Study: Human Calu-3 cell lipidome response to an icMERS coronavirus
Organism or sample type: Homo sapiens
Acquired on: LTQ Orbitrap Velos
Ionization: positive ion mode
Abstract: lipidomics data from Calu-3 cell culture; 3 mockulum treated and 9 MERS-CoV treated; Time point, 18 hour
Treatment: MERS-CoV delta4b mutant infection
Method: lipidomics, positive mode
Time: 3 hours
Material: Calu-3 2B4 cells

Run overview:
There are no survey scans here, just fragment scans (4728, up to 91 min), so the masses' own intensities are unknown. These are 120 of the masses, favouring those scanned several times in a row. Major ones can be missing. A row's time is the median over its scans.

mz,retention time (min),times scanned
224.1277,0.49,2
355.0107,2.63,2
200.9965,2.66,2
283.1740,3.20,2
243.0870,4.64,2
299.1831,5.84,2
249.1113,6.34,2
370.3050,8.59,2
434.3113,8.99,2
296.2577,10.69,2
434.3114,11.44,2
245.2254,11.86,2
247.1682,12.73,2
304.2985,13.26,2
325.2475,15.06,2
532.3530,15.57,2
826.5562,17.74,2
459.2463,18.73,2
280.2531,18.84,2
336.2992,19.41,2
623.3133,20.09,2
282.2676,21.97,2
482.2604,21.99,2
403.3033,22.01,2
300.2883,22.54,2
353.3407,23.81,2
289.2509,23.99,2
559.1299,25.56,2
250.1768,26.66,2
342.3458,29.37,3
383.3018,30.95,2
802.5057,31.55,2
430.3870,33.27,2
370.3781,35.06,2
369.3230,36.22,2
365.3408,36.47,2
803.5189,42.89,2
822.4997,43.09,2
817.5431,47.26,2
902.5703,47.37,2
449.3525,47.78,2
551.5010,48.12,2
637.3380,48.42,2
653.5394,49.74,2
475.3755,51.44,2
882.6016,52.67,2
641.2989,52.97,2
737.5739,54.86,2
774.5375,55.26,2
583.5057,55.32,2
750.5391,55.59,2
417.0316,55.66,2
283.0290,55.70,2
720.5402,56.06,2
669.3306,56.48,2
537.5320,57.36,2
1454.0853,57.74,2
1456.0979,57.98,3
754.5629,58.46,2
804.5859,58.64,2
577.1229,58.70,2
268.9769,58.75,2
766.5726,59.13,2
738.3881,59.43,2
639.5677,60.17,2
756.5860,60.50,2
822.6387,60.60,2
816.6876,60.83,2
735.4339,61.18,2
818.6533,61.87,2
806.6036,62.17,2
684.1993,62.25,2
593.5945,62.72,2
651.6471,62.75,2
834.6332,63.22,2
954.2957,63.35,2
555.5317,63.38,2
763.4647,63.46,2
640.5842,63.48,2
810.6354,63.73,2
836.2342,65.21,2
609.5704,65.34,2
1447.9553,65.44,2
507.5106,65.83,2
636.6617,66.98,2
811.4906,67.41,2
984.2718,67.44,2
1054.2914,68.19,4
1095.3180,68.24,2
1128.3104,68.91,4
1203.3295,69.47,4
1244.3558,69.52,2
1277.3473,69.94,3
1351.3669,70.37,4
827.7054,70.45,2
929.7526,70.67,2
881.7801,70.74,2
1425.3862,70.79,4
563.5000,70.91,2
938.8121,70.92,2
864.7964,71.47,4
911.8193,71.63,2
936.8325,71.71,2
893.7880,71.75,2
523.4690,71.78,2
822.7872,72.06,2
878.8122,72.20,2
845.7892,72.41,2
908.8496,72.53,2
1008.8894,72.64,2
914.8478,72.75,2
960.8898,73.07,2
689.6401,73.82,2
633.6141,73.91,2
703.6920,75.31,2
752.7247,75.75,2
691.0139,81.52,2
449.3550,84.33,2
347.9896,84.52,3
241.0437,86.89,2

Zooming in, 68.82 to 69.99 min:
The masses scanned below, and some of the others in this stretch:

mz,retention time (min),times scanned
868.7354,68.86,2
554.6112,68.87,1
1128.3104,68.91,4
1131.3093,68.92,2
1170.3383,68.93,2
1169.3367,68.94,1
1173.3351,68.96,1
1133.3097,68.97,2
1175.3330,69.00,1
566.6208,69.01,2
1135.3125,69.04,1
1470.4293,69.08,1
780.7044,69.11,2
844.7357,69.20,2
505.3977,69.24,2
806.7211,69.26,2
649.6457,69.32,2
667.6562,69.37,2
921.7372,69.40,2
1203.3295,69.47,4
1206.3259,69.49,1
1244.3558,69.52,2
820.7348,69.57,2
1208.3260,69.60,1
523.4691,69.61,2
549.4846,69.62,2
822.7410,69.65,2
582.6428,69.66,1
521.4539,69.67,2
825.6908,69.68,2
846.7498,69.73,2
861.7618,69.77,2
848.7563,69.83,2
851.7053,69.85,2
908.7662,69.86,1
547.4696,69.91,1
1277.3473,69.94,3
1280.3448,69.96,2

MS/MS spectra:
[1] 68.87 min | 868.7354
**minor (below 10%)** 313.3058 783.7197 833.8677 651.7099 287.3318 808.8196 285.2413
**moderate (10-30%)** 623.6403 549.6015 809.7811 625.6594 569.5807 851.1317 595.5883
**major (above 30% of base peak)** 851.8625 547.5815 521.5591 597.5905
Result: Best ion formula, uncertain: C55H98NO6+.

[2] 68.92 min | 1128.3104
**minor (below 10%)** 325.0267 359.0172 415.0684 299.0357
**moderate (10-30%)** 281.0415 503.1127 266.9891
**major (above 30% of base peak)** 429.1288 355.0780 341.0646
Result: Reads as siloxane background ion. This scan alone may not settle the call. Confidence 0.93.

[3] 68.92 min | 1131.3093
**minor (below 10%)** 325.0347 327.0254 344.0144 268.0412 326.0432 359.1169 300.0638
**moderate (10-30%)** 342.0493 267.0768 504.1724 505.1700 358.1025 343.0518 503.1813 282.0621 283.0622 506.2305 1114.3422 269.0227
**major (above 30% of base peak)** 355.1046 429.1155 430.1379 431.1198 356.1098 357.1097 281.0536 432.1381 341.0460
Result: Reads as siloxane background ion. This scan alone may not settle the call. Confidence 0.93.

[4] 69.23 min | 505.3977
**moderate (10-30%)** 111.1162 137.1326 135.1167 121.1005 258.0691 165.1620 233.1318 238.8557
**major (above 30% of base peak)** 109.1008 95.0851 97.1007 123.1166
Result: Best ion formula, uncertain: C30H53N2O4+. This scan alone may not settle the call. Confidence 0.71.
Annotated peaks:
95.0851: C7H11+
97.1007: C7H13+
109.1008: C8H13+
111.1162: C8H15+
121.1005: C9H13+
123.1166: C9H15+
135.1167: C10H15+
137.1326: C10H17+
233.1318: C18H17+

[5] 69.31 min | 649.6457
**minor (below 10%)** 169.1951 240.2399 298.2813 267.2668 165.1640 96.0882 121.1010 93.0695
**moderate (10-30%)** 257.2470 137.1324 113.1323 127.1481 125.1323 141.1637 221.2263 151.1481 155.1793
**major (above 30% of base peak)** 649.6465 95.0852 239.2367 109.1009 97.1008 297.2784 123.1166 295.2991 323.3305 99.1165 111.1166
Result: Best ion formula, uncertain: C43H85O3+. Another ion of the same compound would help confirm this. Confidence 0.64.
Annotated peaks:
93.0695: C7H9+
95.0852: C7H11+
97.1008: C7H13+
99.1165: C7H15+
109.1009: C8H13+
111.1166: C8H15+
113.1323: C8H17+
121.1010: C9H13+
123.1166: C9H15+
125.1323: C9H17+
127.1481: C9H19+
137.1324: C10H17+
141.1637: C10H21+
151.1481: C11H19+
155.1793: C11H23+
165.1640: C12H21+
169.1951: C12H25+
221.2263: C16H29+
239.2367: C16H31O+
257.2470: C16H33O2+
267.2668: C18H35O+
295.2991: C20H39O+
297.2784: C19H37O2+
323.3305: C22H43O+
649.6465: precursor

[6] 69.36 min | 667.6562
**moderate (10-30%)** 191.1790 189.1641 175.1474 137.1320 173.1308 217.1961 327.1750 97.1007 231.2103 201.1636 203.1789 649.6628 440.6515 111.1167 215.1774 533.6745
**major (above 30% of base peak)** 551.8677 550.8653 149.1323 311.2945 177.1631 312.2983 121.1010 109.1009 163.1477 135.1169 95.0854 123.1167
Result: Best ion formula, uncertain: C43H87O4+. This scan alone may not settle the call. Confidence 0.75.
Annotated peaks:
95.0854: C7H11+
97.1007: C7H13+
109.1009: C8H13+
111.1167: C8H15+
121.1010: C9H13+
123.1167: C9H15+
135.1169: C10H15+
137.1320: C10H17+
149.1323: C11H17+
163.1477: C12H19+
175.1474: C13H19+
177.1631: C13H21+
189.1641: C14H21+
191.1790: C14H23+
201.1636: C15H21+
203.1789: C15H23+
231.2103: C17H27+
311.2945: C20H39O2+

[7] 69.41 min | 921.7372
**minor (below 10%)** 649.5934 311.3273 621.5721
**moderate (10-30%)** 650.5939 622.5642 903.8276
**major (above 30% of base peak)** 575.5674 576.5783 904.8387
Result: Best ion formula, uncertain: C54H102N2O7P+. Another ion of the same compound would help confirm this.

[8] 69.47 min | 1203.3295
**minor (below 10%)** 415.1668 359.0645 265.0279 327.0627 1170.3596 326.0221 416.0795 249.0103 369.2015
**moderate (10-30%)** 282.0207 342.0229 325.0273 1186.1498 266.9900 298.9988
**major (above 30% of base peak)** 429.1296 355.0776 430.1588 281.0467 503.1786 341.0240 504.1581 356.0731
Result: Reads as siloxane background ion. This scan alone may not settle the call. Confidence 0.93.

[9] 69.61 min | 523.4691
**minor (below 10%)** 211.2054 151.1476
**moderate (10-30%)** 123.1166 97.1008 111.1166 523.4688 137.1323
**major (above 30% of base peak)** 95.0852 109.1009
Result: Best ion formula, uncertain: C33H63O4+.
Annotated peaks:
95.0852: C7H11+
97.1008: C7H13+
109.1009: C8H13+
111.1166: C8H15+
123.1166: C9H15+
137.1323: C10H17+
151.1476: C11H19+
211.2054: C14H27O+
523.4688: precursor

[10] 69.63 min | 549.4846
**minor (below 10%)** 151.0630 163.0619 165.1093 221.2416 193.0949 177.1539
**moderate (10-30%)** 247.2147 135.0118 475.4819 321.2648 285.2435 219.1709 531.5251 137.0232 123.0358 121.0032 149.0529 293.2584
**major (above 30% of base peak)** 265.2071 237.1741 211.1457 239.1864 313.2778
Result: The ion is C35H65O4+. This scan alone may not settle the call. Some main peaks are unassigned, so the spectrum may be mixed.

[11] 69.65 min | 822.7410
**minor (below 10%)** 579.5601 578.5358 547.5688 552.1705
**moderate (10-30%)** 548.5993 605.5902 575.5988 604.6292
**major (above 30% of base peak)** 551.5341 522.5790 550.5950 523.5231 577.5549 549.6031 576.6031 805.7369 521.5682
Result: Best ion formula, uncertain: C51H98NO6+. The selected precursor is its M+2 isotope peak.

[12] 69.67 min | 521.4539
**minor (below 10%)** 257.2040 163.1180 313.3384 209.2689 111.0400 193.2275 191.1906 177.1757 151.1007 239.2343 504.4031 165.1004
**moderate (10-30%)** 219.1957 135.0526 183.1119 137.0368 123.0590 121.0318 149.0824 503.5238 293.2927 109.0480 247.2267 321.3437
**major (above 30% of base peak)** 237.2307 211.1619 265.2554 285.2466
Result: The ion is C33H61O4+. This scan alone may not settle the call. Some main peaks are unassigned, so the spectrum may be mixed.

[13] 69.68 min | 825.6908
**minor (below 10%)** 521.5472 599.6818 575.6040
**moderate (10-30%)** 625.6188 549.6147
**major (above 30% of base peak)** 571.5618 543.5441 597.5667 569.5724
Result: The ion is C51H94NaO6+. This scan alone may not settle the call.

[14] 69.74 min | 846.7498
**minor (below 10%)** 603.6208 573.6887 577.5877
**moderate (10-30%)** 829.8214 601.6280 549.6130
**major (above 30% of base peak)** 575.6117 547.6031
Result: The ion is C53H100NO6+. Confidence 0.98. Likely class: Glycerolipids. This scan alone may not settle the call.
Annotated peaks:
575.6117: C40H79O+
601.6280: C42H81O+

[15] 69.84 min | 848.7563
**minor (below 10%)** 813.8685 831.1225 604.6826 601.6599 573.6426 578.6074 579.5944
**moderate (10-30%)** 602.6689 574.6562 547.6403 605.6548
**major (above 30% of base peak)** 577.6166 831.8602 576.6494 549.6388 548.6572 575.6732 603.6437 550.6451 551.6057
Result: The ion is C53H100NO6+. The selected precursor is its M+2 isotope peak.

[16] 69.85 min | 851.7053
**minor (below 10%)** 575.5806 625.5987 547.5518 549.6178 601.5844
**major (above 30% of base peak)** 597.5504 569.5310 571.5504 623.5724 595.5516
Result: The ion is C53H96NaO6+. This scan alone may not settle the call.

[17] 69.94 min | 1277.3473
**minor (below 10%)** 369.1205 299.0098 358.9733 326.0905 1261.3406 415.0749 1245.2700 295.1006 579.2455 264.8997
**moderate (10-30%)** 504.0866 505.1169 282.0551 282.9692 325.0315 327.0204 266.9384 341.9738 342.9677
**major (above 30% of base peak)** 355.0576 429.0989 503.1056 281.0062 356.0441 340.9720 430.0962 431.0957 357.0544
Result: Reads as siloxane background ion. This scan alone may not settle the call. Confidence 0.93.

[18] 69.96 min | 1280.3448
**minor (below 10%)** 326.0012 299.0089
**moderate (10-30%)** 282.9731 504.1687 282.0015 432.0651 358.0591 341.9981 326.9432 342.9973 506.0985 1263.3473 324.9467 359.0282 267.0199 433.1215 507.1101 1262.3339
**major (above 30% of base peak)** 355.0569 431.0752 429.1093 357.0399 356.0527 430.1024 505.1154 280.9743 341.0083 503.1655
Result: Reads as siloxane background ion. This scan alone may not settle the call. Confidence 0.93.

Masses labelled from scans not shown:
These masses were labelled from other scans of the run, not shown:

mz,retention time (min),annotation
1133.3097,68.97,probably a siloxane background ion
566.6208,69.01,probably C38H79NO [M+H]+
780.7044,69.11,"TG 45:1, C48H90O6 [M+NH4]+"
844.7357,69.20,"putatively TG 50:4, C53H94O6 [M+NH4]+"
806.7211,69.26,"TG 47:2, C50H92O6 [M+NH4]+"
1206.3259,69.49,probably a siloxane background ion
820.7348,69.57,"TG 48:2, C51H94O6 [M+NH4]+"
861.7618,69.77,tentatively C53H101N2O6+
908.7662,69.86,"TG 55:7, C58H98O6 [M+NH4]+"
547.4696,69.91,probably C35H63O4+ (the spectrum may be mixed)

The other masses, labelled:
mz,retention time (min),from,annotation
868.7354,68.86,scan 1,tentatively C55H98NO6+
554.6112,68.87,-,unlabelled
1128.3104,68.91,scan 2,probably a siloxane background ion
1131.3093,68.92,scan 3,probably a siloxane background ion
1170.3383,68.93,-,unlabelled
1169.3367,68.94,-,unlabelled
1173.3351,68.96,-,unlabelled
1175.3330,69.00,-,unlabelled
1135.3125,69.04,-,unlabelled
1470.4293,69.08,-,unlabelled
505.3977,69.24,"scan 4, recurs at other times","tentatively C30H53N2O4+ (perhaps background, or a peak's tail)"
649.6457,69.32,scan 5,tentatively C43H85O3+
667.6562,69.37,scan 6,tentatively C43H87O4+
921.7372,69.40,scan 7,tentatively C54H102N2O7P+
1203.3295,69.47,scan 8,probably a siloxane background ion
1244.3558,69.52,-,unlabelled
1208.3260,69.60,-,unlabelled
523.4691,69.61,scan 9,tentatively C33H63O4+
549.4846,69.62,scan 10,probably C35H65O4+ (the spectrum may be mixed)
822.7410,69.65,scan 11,perhaps an isotope peak of C51H98NO6+
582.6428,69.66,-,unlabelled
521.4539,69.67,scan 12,probably C33H61O4+ (the spectrum may be mixed)
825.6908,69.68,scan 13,probably C51H94NaO6+
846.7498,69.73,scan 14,probably C53H100NO6+
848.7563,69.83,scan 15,perhaps an isotope peak of C53H100NO6+
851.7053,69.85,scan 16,probably C53H96NaO6+
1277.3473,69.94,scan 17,probably a siloxane background ion
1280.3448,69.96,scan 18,probably a siloxane background ion